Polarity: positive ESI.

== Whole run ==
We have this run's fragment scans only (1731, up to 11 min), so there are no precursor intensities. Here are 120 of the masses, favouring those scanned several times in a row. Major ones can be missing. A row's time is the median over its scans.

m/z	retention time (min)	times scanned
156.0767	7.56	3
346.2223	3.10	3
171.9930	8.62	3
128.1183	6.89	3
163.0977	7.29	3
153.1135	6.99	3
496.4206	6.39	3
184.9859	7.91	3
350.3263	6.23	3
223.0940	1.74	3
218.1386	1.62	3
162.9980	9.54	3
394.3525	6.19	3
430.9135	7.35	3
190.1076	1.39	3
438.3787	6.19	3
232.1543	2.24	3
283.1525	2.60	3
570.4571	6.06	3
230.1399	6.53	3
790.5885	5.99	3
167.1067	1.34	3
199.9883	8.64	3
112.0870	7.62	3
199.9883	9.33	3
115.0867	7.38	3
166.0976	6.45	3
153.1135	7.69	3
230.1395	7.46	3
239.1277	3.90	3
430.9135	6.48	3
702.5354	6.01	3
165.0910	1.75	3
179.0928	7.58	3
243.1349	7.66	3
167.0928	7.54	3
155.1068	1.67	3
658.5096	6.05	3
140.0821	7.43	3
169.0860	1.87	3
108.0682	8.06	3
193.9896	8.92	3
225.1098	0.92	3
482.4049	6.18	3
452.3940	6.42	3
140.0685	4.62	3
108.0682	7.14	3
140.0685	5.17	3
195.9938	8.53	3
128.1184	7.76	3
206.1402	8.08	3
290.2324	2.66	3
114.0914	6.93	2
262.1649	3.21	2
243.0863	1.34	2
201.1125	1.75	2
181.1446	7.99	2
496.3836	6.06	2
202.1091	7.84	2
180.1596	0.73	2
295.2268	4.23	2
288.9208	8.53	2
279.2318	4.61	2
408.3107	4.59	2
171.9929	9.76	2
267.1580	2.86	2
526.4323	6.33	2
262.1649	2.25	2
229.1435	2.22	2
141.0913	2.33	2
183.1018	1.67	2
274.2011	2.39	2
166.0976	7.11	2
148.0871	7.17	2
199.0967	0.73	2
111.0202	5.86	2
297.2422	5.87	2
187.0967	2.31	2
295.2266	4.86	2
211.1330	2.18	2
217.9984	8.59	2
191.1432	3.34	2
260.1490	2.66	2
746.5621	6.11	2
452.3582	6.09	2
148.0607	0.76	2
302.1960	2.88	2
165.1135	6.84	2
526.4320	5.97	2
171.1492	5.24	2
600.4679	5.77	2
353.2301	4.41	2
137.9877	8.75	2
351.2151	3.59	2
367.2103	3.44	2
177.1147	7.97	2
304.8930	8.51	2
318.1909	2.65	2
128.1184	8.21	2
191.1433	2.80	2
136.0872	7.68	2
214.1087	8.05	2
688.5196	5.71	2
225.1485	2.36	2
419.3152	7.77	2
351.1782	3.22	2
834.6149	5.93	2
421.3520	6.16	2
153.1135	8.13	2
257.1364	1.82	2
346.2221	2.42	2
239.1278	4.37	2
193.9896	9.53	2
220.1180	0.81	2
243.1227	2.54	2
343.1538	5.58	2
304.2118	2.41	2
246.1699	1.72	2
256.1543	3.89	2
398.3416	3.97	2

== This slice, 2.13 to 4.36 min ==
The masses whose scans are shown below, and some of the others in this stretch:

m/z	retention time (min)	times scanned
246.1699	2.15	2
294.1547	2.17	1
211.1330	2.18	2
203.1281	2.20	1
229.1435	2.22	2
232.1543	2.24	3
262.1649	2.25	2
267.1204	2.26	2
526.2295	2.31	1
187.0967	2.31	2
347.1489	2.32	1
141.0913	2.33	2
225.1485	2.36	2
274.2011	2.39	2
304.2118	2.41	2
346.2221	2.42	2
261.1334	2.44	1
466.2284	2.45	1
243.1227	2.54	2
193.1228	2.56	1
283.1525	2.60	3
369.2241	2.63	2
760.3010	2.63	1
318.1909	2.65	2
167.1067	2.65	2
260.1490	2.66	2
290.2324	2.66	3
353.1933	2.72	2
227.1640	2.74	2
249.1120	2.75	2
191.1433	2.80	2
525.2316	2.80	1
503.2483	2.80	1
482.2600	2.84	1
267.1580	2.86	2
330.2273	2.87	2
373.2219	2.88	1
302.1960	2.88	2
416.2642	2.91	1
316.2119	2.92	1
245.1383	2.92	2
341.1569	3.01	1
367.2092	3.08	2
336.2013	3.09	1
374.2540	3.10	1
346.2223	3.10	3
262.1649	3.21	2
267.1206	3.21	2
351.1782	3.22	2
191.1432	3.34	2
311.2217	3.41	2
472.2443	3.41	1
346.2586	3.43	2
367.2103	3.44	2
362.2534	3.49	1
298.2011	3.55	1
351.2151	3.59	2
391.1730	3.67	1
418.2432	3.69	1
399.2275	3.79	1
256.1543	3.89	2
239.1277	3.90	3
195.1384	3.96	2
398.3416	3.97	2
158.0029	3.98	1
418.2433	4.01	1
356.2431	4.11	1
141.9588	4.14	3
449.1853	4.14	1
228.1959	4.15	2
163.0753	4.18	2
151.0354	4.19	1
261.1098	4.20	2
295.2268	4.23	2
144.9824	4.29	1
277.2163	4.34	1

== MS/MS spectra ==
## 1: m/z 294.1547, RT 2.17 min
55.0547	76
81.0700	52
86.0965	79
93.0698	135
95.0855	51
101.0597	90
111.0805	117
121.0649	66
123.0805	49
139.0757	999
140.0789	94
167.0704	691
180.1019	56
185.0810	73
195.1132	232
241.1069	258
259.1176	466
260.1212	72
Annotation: Likely formula C12H20O7 ([M+NH4]+, ion C12H24NO7+). Confidence 0.95.
Peak assignments:
  259.1176 C12H19O6+
  241.1069 C12H17O5+
  185.0810 C9H13O4+
  180.1019 C10H14NO2+
  167.0704 C9H11O3+
  139.0757 C8H11O2+
  123.0805 C8H11O+
  121.0649 C8H9O+
  111.0805 C7H11O+
  101.0597 C5H9O2+
  95.0855 C7H11+
  93.0698 C7H9+
  81.0700 C6H9+
  55.0547 C4H7+

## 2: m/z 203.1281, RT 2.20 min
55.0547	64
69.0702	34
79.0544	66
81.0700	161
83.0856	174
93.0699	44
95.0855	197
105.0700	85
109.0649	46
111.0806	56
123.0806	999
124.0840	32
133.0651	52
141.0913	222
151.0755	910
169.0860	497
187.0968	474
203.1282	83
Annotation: The ion is C10H19O4+. Confidence 0.98.
Peak assignments:
  203.1282 precursor
  187.0968 C9H15O4+
  169.0860 C9H13O3+
  151.0755 C9H11O2+
  141.0913 C8H13O2+
  133.0651 C9H9O+
  123.0806 C8H11O+
  111.0806 C7H11O+
  109.0649 C7H9O+
  105.0700 C8H9+
  95.0855 C7H11+
  93.0699 C7H9+
  83.0856 C6H11+
  81.0700 C6H9+
  79.0544 C6H7+
  55.0547 C4H7+

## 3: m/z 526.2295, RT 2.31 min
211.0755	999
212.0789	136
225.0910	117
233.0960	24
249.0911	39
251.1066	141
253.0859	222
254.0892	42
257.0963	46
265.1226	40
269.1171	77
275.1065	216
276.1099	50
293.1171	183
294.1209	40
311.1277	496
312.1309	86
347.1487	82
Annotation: Likely formula C25H32O11 ([M+NH4]+, ion C25H36NO11+). Confidence 0.99. Likely class: Diarylheptanoids.
Peak assignments:
  347.1487 C19H23O6+
  275.1065 C19H15O2+
  269.1171 C17H17O3+
  257.0963 C19H13O+
  253.0859 C16H13O3+
  251.1066 C17H15O2+
  225.0910 C15H13O2+
  211.0755 C14H11O2+

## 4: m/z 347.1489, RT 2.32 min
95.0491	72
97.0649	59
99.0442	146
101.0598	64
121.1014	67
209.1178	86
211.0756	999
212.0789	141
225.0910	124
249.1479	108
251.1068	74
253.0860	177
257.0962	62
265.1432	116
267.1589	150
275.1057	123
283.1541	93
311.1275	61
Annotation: Likely formula C19H22O6 ([M+H]+, ion C19H23O6+). Confidence 0.97.
Chance of each structure for C19H22O6 [M+H]+:
  Oc1ccc2cc1-c1cc(ccc1O)CC(O)C(O)CC(O)C(O)C2 (0.22)
  Oc1ccc2cc1-c1cc(ccc1O)CC(O)C(O)C(O)CC(O)C2 (0.06)
  other (0.72)
Peak assignments:
  311.1275 C19H19O4+
  265.1432 C15H21O4+
  257.0962 C19H13O+
  253.0860 C16H13O3+
  251.1068 C17H15O2+
  249.1479 C15H21O3+
  225.0910 C15H13O2+
  211.0756 C14H11O2+
  209.1178 C12H17O3+
  121.1014 C9H13+
  101.0598 C5H9O2+
  99.0442 C5H7O2+
  97.0649 C6H9O+
  95.0491 C6H7O+

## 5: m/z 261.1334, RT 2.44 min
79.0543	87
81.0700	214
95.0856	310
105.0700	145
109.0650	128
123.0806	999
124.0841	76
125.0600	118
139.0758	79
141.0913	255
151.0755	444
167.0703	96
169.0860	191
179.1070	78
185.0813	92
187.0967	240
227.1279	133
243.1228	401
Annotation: Likely formula C12H20O6 ([M+H]+, ion C12H21O6+). Confidence 0.81.
Peak assignments:
  243.1228 C12H19O5+
  187.0967 C9H15O4+
  185.0813 C9H13O4+
  179.1070 C11H15O2+
  169.0860 C9H13O3+
  167.0703 C9H11O3+
  151.0755 C9H11O2+
  141.0913 C8H13O2+
  139.0758 C8H11O2+
  125.0600 C7H9O2+
  123.0806 C8H11O+
  109.0650 C7H9O+
  105.0700 C8H9+
  95.0856 C7H11+
  81.0700 C6H9+
  79.0543 C6H7+

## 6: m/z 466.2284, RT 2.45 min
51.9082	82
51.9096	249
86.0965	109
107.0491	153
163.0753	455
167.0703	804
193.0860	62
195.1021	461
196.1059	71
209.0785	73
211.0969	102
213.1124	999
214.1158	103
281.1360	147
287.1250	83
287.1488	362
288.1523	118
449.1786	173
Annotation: Likely formula C20H32O11 ([M+NH4]+, ion C20H36NO11+). Confidence 0.96.
Chance of each structure for C20H32O11 [M+NH4]+:
  COc1cc(CCCO)cc(OC)c1OC(CO)COC1OC(CO)C(O)C(O)C1O (in silico) (0.14)
  COc1cc(OC(CO)COC2OC(CO)C(O)C(O)C2O)c(OC)cc1CCCO (0.06)
  other (0.80)
Peak assignments:
  287.1488 C14H23O6+
  213.1124 C11H17O4+
  211.0969 C11H15O4+
  195.1021 C11H15O3+
  193.0860 C11H13O3+
  167.0703 C9H11O3+
  163.0753 C10H11O2+
  107.0491 C7H7O+

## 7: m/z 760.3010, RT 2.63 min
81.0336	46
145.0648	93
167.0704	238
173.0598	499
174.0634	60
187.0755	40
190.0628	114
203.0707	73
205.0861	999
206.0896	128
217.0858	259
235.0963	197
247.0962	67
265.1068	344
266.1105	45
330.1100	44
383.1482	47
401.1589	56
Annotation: Putatively Eleutheroside E (C34H46O18, [M+NH4]+): COc1cc(C2OCC3C(c4cc(OC)c(OC5OC(CO)C(O)C(O)C5O)c(OC)c4)OCC23)cc(OC)c1OC1OC(CO)C(O)C(O)C1O A positional isomer or stereoisomer could give the same spectrum. Class: Lignans, neolignans and related compounds > Lignan glycosides.
Peak assignments:
  401.1589 C22H25O7+
  383.1482 C22H23O6+
  265.1068 C14H17O5+
  247.0962 C14H15O4+
  235.0963 C13H15O4+
  217.0858 C13H13O3+
  205.0861 C12H13O3+
  203.0707 C12H11O3+
  190.0628 C11H10O3+•
  187.0755 C12H11O2+
  173.0598 C11H9O2+
  167.0704 C9H11O3+
  145.0648 C10H9O+
  81.0336 C5H5O+

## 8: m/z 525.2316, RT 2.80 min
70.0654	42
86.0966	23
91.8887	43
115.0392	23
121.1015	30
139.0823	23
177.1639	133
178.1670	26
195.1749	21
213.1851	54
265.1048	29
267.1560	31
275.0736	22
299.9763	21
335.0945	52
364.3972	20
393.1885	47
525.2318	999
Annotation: Low-mass fragments fit 121.1015 C9H13+, 115.0392 C5H7O3+, 86.0966 C5H12N+, 70.0654 C4H8N+. Commonly read as 86.0966 (leucine or isoleucine immonium), 70.0654 (proline immonium), though other structures fit.

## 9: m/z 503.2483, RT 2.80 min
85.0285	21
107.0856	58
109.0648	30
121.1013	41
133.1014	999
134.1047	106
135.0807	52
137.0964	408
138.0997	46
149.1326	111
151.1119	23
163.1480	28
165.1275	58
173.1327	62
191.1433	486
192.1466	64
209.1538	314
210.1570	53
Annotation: The ion is C24H39O11+. Confidence 1.00. Likely class: Fatty Acyls.
Peak assignments:
  209.1538 C13H21O2+
  191.1433 C13H19O+
  173.1327 C13H17+
  165.1275 C11H17O+
  149.1326 C11H17+
  137.0964 C9H13O+
  135.0807 C9H11O+
  133.1014 C10H13+
  121.1013 C9H13+
  107.0856 C8H11+

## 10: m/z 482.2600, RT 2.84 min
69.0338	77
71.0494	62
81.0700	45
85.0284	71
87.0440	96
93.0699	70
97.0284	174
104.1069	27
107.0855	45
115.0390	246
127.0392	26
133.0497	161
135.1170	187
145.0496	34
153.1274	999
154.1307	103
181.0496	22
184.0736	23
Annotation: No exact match. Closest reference: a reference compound, CC(O)C=CC1C(C)CC(OC2OC(COC3OCC(O)(CO)C3O)C(O)C(O)C2O)CC1(C)C ([M+NH4]+ 524.3065), shifted by -42.0470 (-C3H6). 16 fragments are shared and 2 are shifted. Ion C21H40NO11+, neutral C21H36O11. The link is tentative.
Peak assignments:
  153.1274 C10H17O+
  145.0496 C6H9O4+
  135.1170 C10H15+
  133.0497 C5H9O4+
  127.0392 C6H7O3+
  115.0390 C5H7O3+
  107.0855 C8H11+
  97.0284 C5H5O2+
  93.0699 C7H9+
  87.0440 C4H7O2+
  85.0284 C4H5O2+
  81.0700 C6H9+
  69.0338 C4H5O+

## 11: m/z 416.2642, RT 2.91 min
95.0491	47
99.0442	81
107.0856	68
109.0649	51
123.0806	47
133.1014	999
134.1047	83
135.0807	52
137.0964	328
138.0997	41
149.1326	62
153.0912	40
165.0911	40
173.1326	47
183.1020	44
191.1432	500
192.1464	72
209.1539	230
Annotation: Likely formula C21H34O7 ([M+NH4]+, ion C21H38NO7+). Confidence 0.96.
Peak assignments:
  209.1539 C13H21O2+
  191.1432 C13H19O+
  183.1020 C10H15O3+
  173.1326 C13H17+
  165.0911 C10H13O2+
  149.1326 C11H17+
  137.0964 C9H13O+
  135.0807 C9H11O+
  133.1014 C10H13+
  123.0806 C8H11O+
  109.0649 C7H9O+
  107.0856 C8H11+
  99.0442 C5H7O2+
  95.0491 C6H7O+

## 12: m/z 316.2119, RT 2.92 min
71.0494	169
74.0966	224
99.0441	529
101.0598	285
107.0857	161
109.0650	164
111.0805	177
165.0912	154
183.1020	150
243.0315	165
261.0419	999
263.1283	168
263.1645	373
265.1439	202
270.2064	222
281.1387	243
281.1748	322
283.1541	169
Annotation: The ion is C16H30NO5+. Confidence 0.99.
Peak assignments:
  281.1748 C16H25O4+
  270.2064 C15H28NO3+
  263.1645 C16H23O3+
  183.1020 C10H15O3+
  165.0912 C10H13O2+
  111.0805 C7H11O+
  109.0650 C7H9O+
  107.0857 C8H11+
  101.0598 C5H9O2+
  99.0441 C5H7O2+
  71.0494 C4H7O+

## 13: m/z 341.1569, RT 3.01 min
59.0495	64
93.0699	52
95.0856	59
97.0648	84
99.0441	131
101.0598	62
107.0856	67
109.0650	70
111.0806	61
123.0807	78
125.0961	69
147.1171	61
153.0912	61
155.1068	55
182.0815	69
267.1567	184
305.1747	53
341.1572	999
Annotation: Likely formula C15H26O7 ([M+Na]+, ion C15H26NaO7+). This ion alone may not settle the call. Confidence 0.92.
Peak assignments:
  341.1572 precursor
  267.1567 C13H24NaO4+
  155.1068 C9H15O2+
  153.0912 C9H13O2+
  147.1171 C11H15+
  125.0961 C8H13O+
  123.0807 C8H11O+
  111.0806 C7H11O+
  109.0650 C7H9O+
  107.0856 C8H11+
  101.0598 C5H9O2+
  99.0441 C5H7O2+
  97.0648 C6H9O+
  95.0856 C7H11+
  93.0699 C7H9+
  59.0495 C3H7O+

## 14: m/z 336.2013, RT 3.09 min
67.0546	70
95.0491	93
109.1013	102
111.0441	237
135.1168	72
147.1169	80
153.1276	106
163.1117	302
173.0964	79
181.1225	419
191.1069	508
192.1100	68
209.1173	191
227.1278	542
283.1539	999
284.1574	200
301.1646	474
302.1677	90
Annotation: A weak lead: MG 12:2;O3, C15H26O7, [M+NH4]+. Confidence 0.51.
Peak assignments:
  301.1646 C15H25O6+
  283.1539 C15H23O5+
  227.1278 C12H19O4+
  209.1173 C12H17O3+
  191.1069 C12H15O2+
  181.1225 C11H17O2+
  173.0964 C12H13O+
  163.1117 C11H15O+
  153.1276 C10H17O+
  147.1169 C11H15+
  135.1168 C10H15+
  111.0441 C6H7O2+
  109.1013 C8H13+
  95.0491 C6H7O+
  67.0546 C5H7+

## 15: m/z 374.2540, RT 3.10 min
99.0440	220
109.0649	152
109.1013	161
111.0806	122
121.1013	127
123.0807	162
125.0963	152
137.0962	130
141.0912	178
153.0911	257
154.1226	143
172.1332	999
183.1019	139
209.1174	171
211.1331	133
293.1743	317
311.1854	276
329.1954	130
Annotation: The ion is C19H36NO6+. Confidence 0.91.
Peak assignments:
  329.1954 C17H29O6+
  311.1854 C17H27O5+
  293.1743 C17H25O4+
  211.1331 C12H19O3+
  183.1019 C10H15O3+
  172.1332 C9H18NO2+
  154.1226 C9H16NO+
  153.0911 C9H13O2+
  141.0912 C8H13O2+
  137.0962 C9H13O+
  125.0963 C8H13O+
  123.0807 C8H11O+
  121.1013 C9H13+
  111.0806 C7H11O+
  109.1013 C8H13+
  109.0649 C7H9O+
  99.0440 C5H7O2+

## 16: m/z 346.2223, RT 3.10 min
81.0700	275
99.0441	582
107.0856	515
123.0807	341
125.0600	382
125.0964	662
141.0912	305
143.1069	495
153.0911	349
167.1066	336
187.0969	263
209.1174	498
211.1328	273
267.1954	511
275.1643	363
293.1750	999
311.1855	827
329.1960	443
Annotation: Likely formula C17H28O6 ([M+NH4]+, ion C17H32NO6+). Confidence 0.94.
Peak assignments:
  329.1960 C17H29O6+
  311.1855 C17H27O5+
  293.1750 C17H25O4+
  275.1643 C17H23O3+
  267.1954 C16H27O3+
  211.1328 C12H19O3+
  187.0969 C9H15O4+
  167.1066 C10H15O2+
  153.0911 C9H13O2+
  143.1069 C8H15O2+
  141.0912 C8H13O2+
  125.0964 C8H13O+
  125.0600 C7H9O2+
  123.0807 C8H11O+
  107.0856 C8H11+
  99.0441 C5H7O2+
  81.0700 C6H9+

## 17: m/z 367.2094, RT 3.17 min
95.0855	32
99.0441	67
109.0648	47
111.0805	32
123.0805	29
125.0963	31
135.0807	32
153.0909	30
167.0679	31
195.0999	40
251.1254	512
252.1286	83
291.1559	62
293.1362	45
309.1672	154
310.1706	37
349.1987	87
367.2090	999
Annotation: Likely formula C18H32O6 ([M+Na]+, ion C18H32NaO6+). This ion alone may not settle the call. Confidence 0.92.
Peak assignments:
  367.2090 precursor
  349.1987 C18H30NaO5+
  309.1672 C15H26NaO5+
  293.1362 C14H22NaO5+
  291.1559 C15H24NaO4+
  251.1254 C12H20NaO4+
  195.0999 C9H16NaO3+
  167.0679 C7H12NaO3+
  153.0909 C9H13O2+
  135.0807 C9H11O+
  125.0963 C8H13O+
  123.0805 C8H11O+
  111.0805 C7H11O+
  109.0648 C7H9O+
  99.0441 C5H7O2+
  95.0855 C7H11+

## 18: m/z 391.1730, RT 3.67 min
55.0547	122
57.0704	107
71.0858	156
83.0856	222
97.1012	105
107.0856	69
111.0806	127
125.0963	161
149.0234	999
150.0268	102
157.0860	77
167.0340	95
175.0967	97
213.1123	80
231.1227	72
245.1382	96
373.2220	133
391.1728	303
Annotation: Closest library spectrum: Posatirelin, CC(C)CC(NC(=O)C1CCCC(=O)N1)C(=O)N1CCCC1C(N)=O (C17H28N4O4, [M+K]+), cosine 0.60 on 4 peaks; too weak to name it. Formula candidates: C19H28NaO7+ 0.11. Low-mass fragments fit 157.0860 C8H13O3+, 125.0963 C8H13O+, 111.0806 C7H11O+, 107.0856 C8H11+, 97.1012 C7H13+, 83.0856 C6H11+, 71.0858 C5H11+, 57.0704 C4H9+, 55.0547 C4H7+.

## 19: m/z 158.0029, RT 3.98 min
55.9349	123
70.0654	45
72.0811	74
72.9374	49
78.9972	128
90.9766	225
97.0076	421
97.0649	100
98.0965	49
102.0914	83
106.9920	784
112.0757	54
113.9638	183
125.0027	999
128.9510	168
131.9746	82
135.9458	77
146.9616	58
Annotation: Not annotated.

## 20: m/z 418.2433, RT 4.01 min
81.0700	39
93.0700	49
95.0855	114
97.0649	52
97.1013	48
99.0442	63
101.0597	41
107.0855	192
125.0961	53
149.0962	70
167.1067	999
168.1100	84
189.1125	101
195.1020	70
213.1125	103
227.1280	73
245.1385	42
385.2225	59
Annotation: Likely formula C20H32O8 ([M+NH4]+, ion C20H36NO8+). Confidence 0.74.
Peak assignments:
  245.1385 C12H21O5+
  227.1280 C12H19O4+
  213.1125 C11H17O4+
  195.1020 C11H15O3+
  189.1125 C9H17O4+
  167.1067 C10H15O2+
  149.0962 C10H13O+
  125.0961 C8H13O+
  107.0855 C8H11+
  101.0597 C5H9O2+
  99.0442 C5H7O2+
  97.1013 C7H13+
  97.0649 C6H9O+
  95.0855 C7H11+
  93.0700 C7H9+

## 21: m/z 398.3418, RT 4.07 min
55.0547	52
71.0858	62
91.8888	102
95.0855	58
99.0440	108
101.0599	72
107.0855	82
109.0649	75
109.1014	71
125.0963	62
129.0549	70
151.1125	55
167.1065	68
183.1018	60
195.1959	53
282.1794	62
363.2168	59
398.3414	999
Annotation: Tentative composition C27H44NO+. This scan alone may not settle the call.

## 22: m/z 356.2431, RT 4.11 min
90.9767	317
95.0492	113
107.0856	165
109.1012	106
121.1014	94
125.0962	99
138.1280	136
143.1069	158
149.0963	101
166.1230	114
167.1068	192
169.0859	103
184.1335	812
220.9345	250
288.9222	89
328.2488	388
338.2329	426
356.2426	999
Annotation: The ion is C19H34NO5+. This scan alone may not settle the call. Confidence 0.96.
Peak assignments:
  356.2426 precursor
  338.2329 C19H32NO4+
  328.2488 C18H34NO4+
  184.1335 C10H18NO2+
  169.0859 C9H13O3+
  167.1068 C10H15O2+
  166.1230 C10H16NO+
  149.0963 C10H13O+
  143.1069 C8H15O2+
  125.0962 C8H13O+
  121.1014 C9H13+
  109.1012 C8H13+
  107.0856 C8H11+
  95.0492 C6H7O+

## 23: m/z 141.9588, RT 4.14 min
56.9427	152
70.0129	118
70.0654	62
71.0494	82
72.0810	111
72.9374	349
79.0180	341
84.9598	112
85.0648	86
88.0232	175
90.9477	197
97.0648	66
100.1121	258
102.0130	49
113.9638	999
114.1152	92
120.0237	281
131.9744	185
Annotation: Reads as iron adduct ion (FeC3H4NO2+). Confidence 0.97.

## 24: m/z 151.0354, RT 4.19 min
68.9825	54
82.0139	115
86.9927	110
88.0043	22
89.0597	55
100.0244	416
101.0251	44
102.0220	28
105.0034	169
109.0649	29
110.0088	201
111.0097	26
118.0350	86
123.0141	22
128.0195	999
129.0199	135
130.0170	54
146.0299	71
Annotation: Reads as magnesium adduct ion (MgC5H7N2O2+). Confidence 0.79.

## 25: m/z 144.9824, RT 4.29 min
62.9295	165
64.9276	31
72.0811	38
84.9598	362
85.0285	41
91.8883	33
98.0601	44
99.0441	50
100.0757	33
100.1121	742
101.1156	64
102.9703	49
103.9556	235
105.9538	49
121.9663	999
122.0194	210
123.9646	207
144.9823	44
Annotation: Reads as inorganic or metal-containing ion. This scan alone may not settle the call. Confidence 0.78.

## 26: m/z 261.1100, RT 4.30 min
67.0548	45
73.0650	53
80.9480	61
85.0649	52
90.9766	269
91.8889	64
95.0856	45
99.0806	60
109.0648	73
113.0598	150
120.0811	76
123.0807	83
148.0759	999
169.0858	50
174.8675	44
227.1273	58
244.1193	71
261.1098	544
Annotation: Tentative composition C13H18NaO4+. This ion alone may not settle the call. Some main peaks are unassigned, so the spectrum may be mixed.

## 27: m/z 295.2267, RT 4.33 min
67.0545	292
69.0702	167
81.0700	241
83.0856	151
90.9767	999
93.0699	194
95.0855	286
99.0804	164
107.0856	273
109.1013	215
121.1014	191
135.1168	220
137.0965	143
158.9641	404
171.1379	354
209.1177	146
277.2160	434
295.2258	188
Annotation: The ion is C18H31O3+. Confidence 0.99.
Peak assignments:
  295.2258 precursor
  277.2160 C18H29O2+
  209.1177 C12H17O3+
  171.1379 C10H19O2+
  137.0965 C9H13O+
  135.1168 C10H15+
  121.1014 C9H13+
  109.1013 C8H13+
  107.0856 C8H11+
  99.0804 C6H11O+
  95.0855 C7H11+
  93.0699 C7H9+
  83.0856 C6H11+
  81.0700 C6H9+
  69.0702 C5H9+
  67.0545 C5H7+

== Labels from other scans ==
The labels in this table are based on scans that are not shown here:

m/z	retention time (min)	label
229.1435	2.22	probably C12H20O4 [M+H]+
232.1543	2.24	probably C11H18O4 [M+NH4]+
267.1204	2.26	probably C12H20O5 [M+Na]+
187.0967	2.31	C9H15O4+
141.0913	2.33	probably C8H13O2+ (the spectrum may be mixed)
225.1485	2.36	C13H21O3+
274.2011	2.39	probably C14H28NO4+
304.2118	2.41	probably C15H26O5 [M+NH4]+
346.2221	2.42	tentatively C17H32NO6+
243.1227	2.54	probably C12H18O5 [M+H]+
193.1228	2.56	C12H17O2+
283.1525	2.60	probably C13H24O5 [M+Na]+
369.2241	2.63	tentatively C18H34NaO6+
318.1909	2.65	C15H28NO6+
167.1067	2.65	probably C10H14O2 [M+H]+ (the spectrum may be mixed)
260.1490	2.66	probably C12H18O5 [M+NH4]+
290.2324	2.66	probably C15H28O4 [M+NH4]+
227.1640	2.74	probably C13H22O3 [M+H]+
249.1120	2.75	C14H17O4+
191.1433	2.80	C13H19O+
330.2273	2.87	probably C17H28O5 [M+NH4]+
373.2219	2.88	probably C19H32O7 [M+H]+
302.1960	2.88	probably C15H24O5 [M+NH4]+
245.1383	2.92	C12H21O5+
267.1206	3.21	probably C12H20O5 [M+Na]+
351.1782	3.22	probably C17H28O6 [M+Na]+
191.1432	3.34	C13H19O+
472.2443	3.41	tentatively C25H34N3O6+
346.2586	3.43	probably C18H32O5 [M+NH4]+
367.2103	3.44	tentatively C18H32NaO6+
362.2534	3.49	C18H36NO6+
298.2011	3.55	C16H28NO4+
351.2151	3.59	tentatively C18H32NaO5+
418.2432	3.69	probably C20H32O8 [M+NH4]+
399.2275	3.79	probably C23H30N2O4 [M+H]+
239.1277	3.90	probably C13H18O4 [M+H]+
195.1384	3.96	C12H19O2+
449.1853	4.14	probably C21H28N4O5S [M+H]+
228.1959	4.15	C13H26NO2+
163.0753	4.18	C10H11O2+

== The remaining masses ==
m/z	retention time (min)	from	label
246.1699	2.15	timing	probably [M+NH4]+ of the molecule that gives 229.1435 (C12H20O4)
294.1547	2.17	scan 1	probably C12H20O7 [M+NH4]+
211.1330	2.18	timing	probably [M+H-H2O]+ of the molecule that gives 229.1435 (C12H20O4)
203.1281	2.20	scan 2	C10H19O4+
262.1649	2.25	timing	probably [M+NH4]+ of the molecule that gives 267.1204 (C12H20O5)
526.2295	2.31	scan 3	probably C25H32O11 [M+NH4]+
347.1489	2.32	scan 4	probably C19H22O6 [M+H]+
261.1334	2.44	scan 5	probably C12H20O6 [M+H]+
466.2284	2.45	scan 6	probably C20H32O11 [M+NH4]+
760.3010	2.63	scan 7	putatively Eleutheroside E or an isomer, C34H46O18 [M+NH4]+
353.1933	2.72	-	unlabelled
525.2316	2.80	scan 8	unlabelled
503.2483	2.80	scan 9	C24H39O11+
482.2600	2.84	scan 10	probably C21H36O11 [M+NH4]+
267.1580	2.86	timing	probably [M+H-H2O]+ of the molecule that gives 302.1960 (C15H24O5)
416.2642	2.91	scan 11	probably C21H34O7 [M+NH4]+
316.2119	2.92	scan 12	C16H30NO5+
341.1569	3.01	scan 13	probably C15H26O7 [M+Na]+
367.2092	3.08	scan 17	probably C18H32O6 [M+Na]+
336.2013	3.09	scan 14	tentatively MG 12:2;O3, C15H26O7 [M+NH4]+
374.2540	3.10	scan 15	C19H36NO6+
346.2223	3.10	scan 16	probably C17H28O6 [M+NH4]+
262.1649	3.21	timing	probably [M+NH4]+ of the molecule that gives 267.1206 (C12H20O5)
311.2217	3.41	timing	probably [M+H-H2O]+ of the molecule that gives 346.2586 (C18H32O5)
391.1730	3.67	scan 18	unlabelled
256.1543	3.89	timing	probably [M+NH4]+ of the molecule that gives 239.1277 (C13H18O4)
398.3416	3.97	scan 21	tentatively C27H44NO+
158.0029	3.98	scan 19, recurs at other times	unlabelled (perhaps background, or a peak's tail)
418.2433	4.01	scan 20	probably C20H32O8 [M+NH4]+
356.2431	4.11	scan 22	probably C19H34NO5+
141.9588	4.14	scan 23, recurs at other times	probably an iron adduct ion (perhaps background, or a peak's tail)
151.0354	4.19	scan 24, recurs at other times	probably a magnesium adduct ion (perhaps background, or a peak's tail)
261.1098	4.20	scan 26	tentatively C13H18NaO4+ (the spectrum may be mixed)
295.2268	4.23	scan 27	C18H31O3+
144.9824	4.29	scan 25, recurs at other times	probably an inorganic or metal-containing ion (perhaps background, or a peak's tail)
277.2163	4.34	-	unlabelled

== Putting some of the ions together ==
- At 2.22 min, 3 masses probably come from one molecule, C12H20O4: 229.1435 [M+H]+, 246.1699 [M+NH4]+ and 211.1330 [M+H-H2O]+.
- At 2.26 min, 2 masses probably come from one molecule, C12H20O5: 267.1204 [M+Na]+ and 262.1649 [M+NH4]+.
- At 2.88 min, 2 masses probably come from one molecule, C15H24O5: 302.1960 [M+NH4]+ and 267.1580 [M+H-H2O]+.
- At 3.21 min, 2 masses probably come from one molecule, C12H20O5: 267.1206 [M+Na]+ and 262.1649 [M+NH4]+.
- At 3.43 min, 2 masses probably come from one molecule, C18H32O5: 346.2586 [M+NH4]+ and 311.2217 [M+H-H2O]+.
- At 3.90 min, 2 masses probably come from one molecule, C13H18O4: 239.1277 [M+H]+ and 256.1543 [M+NH4]+.